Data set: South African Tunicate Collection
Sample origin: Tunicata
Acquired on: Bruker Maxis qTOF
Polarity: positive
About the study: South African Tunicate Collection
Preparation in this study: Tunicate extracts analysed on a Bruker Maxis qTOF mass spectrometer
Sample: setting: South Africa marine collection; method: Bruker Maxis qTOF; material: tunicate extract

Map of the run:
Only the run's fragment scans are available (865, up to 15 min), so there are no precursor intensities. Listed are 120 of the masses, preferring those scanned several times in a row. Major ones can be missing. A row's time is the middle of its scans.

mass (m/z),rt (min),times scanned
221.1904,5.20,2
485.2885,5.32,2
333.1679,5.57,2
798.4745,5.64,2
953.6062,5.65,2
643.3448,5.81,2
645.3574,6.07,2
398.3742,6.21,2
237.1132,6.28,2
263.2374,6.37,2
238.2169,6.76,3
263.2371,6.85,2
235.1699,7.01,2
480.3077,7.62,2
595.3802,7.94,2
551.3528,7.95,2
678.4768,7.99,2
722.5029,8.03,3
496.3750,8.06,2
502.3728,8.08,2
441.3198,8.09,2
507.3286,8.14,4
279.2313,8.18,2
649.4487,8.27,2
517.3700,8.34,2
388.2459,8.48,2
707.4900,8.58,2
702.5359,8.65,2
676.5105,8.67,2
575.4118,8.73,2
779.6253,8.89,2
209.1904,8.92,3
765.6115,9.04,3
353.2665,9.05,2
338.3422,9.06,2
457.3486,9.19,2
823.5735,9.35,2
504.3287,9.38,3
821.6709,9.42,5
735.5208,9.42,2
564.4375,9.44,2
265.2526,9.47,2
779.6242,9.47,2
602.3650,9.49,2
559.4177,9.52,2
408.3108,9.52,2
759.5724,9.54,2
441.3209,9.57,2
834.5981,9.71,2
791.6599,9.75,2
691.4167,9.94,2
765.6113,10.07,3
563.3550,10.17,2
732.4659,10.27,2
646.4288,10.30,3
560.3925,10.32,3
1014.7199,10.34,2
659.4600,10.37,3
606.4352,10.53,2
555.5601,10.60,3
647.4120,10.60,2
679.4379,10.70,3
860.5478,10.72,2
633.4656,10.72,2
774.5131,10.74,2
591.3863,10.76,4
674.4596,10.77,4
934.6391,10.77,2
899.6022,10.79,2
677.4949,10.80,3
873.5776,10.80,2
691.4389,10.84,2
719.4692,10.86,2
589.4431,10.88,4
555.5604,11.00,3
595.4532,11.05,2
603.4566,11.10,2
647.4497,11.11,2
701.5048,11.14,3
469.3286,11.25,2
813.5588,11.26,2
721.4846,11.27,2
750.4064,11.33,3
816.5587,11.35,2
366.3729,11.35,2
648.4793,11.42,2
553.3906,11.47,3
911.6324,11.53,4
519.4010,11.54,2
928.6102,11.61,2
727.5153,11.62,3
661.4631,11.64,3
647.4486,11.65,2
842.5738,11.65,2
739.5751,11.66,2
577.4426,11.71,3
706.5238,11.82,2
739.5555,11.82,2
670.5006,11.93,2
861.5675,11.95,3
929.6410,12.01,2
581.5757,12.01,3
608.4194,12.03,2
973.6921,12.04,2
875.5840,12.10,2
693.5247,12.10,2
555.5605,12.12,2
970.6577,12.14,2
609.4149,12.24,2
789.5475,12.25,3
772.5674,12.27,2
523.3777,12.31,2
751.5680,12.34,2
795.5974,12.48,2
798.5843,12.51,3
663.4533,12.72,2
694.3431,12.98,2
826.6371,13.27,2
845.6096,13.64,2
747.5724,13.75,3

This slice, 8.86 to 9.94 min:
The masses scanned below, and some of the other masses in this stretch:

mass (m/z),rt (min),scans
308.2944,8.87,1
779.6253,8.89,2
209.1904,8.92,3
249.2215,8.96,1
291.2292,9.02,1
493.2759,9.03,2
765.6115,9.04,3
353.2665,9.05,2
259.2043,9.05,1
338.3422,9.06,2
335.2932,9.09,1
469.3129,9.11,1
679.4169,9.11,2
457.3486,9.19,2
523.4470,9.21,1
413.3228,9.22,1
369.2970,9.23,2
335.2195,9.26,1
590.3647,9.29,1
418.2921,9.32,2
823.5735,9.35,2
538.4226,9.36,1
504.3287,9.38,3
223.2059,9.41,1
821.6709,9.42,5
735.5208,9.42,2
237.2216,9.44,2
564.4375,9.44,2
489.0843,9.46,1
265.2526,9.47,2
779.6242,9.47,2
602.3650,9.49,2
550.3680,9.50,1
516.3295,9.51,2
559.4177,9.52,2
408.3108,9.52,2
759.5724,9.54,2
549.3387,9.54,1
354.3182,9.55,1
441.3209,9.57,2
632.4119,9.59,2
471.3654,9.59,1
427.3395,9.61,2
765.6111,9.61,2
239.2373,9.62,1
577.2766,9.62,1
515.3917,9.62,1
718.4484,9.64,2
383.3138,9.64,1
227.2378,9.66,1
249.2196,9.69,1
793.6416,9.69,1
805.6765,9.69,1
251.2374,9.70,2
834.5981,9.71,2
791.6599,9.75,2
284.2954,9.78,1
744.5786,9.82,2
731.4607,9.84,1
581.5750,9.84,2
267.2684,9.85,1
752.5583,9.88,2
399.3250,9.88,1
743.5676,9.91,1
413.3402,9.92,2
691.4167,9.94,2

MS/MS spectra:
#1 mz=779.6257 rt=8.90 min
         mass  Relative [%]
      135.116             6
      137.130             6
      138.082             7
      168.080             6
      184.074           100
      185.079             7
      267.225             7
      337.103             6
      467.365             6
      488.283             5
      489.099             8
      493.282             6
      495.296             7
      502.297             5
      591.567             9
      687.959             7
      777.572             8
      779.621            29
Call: Best ion formula, uncertain: C42H88N2O8P+. (p = 0.74).
Annotated peaks:
779.621 = precursor
467.365 = C23H52N2O5P+
184.074 = C5H15NO4P+
168.080 = C12H10N+
135.116 = C10H15+

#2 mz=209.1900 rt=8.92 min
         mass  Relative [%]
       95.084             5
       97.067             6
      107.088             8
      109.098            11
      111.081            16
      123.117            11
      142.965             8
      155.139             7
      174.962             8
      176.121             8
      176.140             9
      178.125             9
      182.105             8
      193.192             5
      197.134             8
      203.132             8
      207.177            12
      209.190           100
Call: Best ion formula, uncertain: C14H25O+.

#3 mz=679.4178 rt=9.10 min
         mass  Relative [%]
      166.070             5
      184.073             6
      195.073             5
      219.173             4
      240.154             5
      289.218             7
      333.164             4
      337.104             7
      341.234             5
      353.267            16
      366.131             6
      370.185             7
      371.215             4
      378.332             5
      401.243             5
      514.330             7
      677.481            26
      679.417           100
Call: Best ion formula, uncertain: C39H60NaO8+. A better scan would help confirm this. (p = 0.72).
Annotated peaks:
679.417 = precursor
401.243 = C26H34NaO2+
341.234 = C19H33O5+
289.218 = C19H29O2+
Possible structures for C39H60O8 [M+Na]+ (probability):
CC(C)(C)c1cc(CCC(=O)OCC(CO)(CO)COC(=O)CCc2cc(C(C)(C)C)c(O)c(C(C)(C)C)c2)cc(C(C)(C)C)c1O (0.27)
none of these (0.73)

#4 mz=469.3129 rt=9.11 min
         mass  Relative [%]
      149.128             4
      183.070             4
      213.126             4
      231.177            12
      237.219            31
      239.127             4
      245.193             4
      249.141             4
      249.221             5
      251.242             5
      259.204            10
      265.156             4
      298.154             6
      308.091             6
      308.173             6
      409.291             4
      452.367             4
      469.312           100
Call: Mass differences fit C2H4O2 to 409.291. By mass alone: 149.128 C6H17N2O2+. No confident formula. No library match.

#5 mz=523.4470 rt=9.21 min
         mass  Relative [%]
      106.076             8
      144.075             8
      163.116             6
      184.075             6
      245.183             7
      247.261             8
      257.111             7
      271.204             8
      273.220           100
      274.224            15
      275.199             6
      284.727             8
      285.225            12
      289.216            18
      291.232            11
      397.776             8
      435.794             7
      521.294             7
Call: Best ion formula, uncertain: C34H60NaO2+. (p = 0.68).
Annotated peaks:
273.220 = C17H30NaO+

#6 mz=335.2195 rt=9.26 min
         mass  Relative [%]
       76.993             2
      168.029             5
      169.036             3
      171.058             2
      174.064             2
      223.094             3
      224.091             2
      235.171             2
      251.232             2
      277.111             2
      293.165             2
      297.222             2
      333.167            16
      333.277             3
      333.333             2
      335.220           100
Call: Best ion formula, uncertain: C18H32NaO4+. This ion alone may not settle the call.

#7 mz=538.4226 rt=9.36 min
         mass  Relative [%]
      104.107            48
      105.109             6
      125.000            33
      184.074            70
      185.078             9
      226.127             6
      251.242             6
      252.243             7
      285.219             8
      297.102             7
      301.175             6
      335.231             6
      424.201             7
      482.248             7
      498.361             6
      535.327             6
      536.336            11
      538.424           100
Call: A weak lead: LPC O-20:0, C28H60NO6P, [M+H]+. (p = 0.57).
Annotated peaks:
538.424 = precursor
184.074 = C5H15NO4P+
125.000 = C2H6O4P+
104.107 = C5H14NO+

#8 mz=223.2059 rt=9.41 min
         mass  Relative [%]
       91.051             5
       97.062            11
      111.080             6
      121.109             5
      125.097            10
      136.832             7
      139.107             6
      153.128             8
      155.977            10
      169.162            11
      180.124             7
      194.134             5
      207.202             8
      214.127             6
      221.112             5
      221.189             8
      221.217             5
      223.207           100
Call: Best ion formula, uncertain: C15H27O+.

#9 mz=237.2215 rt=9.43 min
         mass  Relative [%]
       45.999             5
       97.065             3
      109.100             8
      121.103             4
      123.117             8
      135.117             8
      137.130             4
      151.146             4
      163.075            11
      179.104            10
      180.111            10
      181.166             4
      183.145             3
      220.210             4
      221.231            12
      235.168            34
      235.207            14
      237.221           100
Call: Likely formula C16H28O ([M+H]+, ion C16H29O+).

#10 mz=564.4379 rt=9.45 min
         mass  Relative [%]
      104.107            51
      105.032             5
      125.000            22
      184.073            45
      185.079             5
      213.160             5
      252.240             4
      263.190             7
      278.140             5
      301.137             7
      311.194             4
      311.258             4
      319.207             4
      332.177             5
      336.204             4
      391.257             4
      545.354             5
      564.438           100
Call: A weak lead: LPC O-22:1, C30H62NO6P, [M+H]+. (p = 0.87).
Annotated peaks:
564.438 = precursor
311.258 = C19H35O3+
184.073 = C5H15NO4P+
125.000 = C2H6O4P+
104.107 = C5H14NO+

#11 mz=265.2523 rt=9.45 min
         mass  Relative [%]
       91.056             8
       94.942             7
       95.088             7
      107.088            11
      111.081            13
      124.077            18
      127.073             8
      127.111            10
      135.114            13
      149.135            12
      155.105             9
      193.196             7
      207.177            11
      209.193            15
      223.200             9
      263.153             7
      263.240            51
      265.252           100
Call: Best ion formula, uncertain: C18H33O+.

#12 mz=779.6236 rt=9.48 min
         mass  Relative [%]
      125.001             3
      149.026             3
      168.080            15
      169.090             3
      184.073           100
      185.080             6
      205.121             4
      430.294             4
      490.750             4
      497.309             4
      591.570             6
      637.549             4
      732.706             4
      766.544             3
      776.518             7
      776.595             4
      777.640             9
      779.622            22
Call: A weak lead: PC 34:0, C42H84NO8P, [M+NH4]+. A better scan would help confirm this. (p = 0.52).
Annotated peaks:
779.622 = precursor
591.570 = C39H75O3+
185.080 = C9H13O4+
184.073 = C5H15NO4P+

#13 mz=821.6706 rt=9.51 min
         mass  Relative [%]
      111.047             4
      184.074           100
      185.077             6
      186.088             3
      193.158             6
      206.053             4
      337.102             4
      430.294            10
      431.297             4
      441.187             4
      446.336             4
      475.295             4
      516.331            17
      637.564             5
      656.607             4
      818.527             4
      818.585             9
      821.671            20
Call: Best ion formula, uncertain: C45H94N2O8P+. (p = 0.74).
Annotated peaks:
821.671 = precursor
637.564 = C35H78N2O5P+ loss of C10H16O3
193.158 = C13H21O+
184.074 = C5H15NO4P+

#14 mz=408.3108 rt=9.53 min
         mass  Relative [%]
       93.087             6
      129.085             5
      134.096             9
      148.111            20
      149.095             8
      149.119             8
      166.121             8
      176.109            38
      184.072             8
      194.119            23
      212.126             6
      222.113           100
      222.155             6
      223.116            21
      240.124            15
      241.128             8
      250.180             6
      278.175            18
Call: Likely formula C24H41NO4 ([M+H]+, ion C24H42NO4+). (p = 0.84).
Annotated peaks:
278.175 = C16H24NO3+ loss of C8H18O
250.180 = C15H24NO2+ loss of C9H18O2
240.124 = C12H18NO4+ loss of C12H24
222.113 = C12H16NO3+ loss of C12H26O
194.119 = C11H16NO2+
176.109 = C11H14NO+
149.119 = C7H17O3+
149.095 = C10H13O+
148.111 = C10H14N+
134.096 = C9H12N+

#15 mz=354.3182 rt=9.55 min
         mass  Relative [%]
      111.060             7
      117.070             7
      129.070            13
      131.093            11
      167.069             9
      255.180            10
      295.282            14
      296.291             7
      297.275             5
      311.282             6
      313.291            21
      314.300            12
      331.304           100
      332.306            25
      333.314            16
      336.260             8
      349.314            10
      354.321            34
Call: By mass alone: 129.070 C10H9+, 117.070 C9H9+. No confident formula. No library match.

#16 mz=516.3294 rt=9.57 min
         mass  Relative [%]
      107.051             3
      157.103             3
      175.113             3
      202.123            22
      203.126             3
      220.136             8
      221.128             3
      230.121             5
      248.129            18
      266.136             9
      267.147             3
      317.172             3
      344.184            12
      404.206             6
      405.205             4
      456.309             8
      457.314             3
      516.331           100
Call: Likely formula C28H47NO6 ([M+Na]+, ion C28H47NNaO6+). (p = 0.88).
Annotated peaks:
516.331 = precursor
456.309 = C26H43NNaO4+ loss of C2H4O2
404.206 = C20H31NNaO6+ loss of C8H16
344.184 = C18H27NNaO4+ loss of C10H20O2
317.172 = C17H26NaO4+ loss of C11H21NO2
266.136 = C12H21NNaO4+
248.129 = C14H18NO3+
202.123 = C13H16NO+
175.113 = C12H15O+
157.103 = C12H13+

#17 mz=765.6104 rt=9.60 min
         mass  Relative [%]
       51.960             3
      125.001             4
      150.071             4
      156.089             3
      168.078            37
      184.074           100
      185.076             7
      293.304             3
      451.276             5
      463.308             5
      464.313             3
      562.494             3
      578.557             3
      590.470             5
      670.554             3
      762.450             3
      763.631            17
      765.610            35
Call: A weak lead: PC 33:0, C41H82NO8P, [M+NH4]+. (p = 0.66).
Annotated peaks:
765.610 = precursor
184.074 = C5H15NO4P+
168.078 = C5H15NO3P+
125.001 = C2H6O4P+

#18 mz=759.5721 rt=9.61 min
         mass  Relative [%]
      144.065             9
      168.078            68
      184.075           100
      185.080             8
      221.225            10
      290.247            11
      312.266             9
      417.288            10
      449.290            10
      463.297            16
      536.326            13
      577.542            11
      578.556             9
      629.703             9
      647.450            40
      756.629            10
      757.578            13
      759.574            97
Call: Best ion formula, uncertain: C42H81NO8P+. What was isolated is the M+1 isotope of that ion. (p = 0.52)

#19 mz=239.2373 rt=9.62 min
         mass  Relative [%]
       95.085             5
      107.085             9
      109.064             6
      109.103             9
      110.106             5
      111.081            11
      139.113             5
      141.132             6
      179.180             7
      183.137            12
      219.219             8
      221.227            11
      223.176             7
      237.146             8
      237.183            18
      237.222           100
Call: Ion formula C16H31O+; adduct and structure open.

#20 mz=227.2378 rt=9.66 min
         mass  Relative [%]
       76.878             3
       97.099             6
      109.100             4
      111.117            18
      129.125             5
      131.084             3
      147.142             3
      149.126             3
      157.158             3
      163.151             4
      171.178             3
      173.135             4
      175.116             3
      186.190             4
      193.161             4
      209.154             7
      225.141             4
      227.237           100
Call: Ion formula C15H31O+; adduct and structure open. A better scan would help confirm this.

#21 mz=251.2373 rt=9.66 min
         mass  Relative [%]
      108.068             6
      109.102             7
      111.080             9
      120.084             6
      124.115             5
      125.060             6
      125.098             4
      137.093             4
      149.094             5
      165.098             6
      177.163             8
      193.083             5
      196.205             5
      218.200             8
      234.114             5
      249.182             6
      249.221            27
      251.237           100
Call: Ion formula C17H31O+; adduct and structure open. A better scan would help confirm this.

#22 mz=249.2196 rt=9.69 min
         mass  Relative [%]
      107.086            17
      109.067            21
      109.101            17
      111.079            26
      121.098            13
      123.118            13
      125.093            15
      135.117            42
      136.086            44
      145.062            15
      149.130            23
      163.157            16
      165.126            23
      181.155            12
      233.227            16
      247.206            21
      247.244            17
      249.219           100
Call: Likely formula C15H30O ([M+Na]+, ion C15H30NaO+). This ion alone may not settle the call. (p = 0.77).
Annotated peaks:
249.219 = precursor
181.155 = C10H22NaO+ loss of C5H8
165.126 = C9H18NaO+ loss of C6H12
125.093 = C6H14NaO+ loss of C9H16
123.118 = C9H15+
111.079 = C5H12NaO+ loss of C10H18
109.101 = C8H13+

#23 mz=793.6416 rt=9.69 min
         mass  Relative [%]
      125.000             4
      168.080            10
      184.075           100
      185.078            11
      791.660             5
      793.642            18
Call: Likely formula C43H86NO8P ([M+NH4]+, ion C43H90N2O8P+). (p = 0.89). Likely class: Glycerophospholipids.
Annotated peaks:
793.642 = precursor
168.080 = C12H10N+

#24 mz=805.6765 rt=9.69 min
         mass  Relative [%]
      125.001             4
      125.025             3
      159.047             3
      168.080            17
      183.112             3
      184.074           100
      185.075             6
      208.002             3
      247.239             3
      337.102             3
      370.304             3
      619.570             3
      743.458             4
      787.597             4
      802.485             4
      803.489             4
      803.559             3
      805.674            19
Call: Best ion formula, uncertain: C45H94N2O7P+. (p = 0.74).
Annotated peaks:
805.674 = precursor
184.074 = C5H15NO4P+
168.080 = C5H15NO3P+
125.001 = C2H6O4P+

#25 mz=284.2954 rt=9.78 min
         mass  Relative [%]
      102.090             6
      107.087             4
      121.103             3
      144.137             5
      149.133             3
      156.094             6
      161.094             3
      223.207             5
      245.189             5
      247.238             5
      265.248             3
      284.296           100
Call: Best ion formula, uncertain: C18H38NO+.

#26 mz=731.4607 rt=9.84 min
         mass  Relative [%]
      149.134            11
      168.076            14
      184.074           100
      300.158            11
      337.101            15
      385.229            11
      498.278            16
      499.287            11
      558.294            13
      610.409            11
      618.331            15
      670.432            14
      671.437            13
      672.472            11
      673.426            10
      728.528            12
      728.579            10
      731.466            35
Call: Mass differences fit C2H4O2 to 671.437. By mass alone: 149.134 C11H17+. No confident formula. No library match.

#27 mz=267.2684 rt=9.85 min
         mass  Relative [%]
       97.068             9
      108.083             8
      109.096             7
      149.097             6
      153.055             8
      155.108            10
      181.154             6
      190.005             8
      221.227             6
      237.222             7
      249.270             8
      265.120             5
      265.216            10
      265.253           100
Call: Best ion formula, uncertain: C18H35O+. A better scan would help confirm this.

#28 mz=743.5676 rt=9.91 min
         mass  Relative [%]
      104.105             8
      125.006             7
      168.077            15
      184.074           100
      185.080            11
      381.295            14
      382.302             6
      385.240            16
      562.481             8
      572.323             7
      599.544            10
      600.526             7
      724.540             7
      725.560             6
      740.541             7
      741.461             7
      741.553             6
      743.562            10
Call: Probably SM 36:3;O3, C41H79N2O7P, as [M+H]+. (p = 0.74).
Annotated peaks:
725.560 = C41H78N2O6P+ loss of H2O
184.074 = C5H15NO4P+

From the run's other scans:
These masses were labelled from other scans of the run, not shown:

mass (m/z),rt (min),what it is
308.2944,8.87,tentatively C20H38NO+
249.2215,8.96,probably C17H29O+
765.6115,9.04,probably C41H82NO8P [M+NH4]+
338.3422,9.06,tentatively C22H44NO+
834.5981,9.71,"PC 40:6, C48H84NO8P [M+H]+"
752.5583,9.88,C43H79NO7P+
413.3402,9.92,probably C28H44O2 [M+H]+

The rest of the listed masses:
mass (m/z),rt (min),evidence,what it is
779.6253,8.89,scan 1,tentatively C42H88N2O8P+
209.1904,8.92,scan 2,tentatively C14H25O+
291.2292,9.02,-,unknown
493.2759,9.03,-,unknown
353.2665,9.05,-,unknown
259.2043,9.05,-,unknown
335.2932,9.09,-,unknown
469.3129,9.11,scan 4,unknown
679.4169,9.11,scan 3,tentatively C39H60NaO8+
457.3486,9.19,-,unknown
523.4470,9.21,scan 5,tentatively C34H60NaO2+
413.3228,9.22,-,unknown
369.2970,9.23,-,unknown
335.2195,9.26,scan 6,tentatively C18H32NaO4+
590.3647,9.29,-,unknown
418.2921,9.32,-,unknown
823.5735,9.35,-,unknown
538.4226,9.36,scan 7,"tentatively LPC O-20:0, C28H60NO6P [M+H]+"
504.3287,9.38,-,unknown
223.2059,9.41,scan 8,tentatively C15H27O+
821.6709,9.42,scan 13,tentatively C45H94N2O8P+
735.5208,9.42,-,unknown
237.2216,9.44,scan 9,probably C16H28O [M+H]+
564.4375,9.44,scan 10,"tentatively LPC O-22:1, C30H62NO6P [M+H]+"
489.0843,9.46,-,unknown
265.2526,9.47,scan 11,tentatively C18H33O+
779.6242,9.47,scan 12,"tentatively PC 34:0, C42H84NO8P [M+NH4]+"
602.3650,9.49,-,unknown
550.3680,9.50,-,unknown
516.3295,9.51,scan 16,probably C28H47NO6 [M+Na]+
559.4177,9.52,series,"likely an ethoxylated polymer, one of a series 44.026 Da apart in neutral mass"
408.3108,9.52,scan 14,probably C24H41NO4 [M+H]+
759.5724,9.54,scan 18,perhaps an isotope peak of C42H81NO8P+
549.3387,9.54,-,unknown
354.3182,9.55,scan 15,unknown
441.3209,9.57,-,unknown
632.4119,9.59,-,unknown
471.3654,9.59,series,"likely an ethoxylated polymer, one of a series 44.026 Da apart in neutral mass"
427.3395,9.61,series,"likely an ethoxylated polymer, one of a series 44.026 Da apart in neutral mass"
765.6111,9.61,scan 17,"tentatively PC 33:0, C41H82NO8P [M+NH4]+"
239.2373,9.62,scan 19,probably C16H31O+
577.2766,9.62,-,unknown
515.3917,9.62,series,"likely an ethoxylated polymer, one of a series 44.026 Da apart in neutral mass"
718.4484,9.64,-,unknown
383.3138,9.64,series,"likely an ethoxylated polymer, one of a series 44.026 Da apart in neutral mass"
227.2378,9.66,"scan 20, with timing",probably [M+H]+ of the molecule that gives 249.2196 (C15H30O)
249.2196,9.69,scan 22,probably C15H30O [M+Na]+
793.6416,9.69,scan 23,probably C43H86NO8P [M+NH4]+
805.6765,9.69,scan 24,tentatively C45H94N2O7P+
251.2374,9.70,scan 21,probably C17H31O+
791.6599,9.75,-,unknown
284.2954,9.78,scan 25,tentatively C18H38NO+
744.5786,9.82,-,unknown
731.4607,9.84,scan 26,unknown
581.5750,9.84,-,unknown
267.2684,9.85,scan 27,tentatively C18H35O+
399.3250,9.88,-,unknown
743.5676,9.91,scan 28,"likely SM 36:3;O3, C41H79N2O7P [M+H]+"
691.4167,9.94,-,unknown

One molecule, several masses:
- At 9.69 min, 2 masses probably come from one molecule, C15H30O: 249.2196 [M+Na]+ and 227.2378 [M+H]+.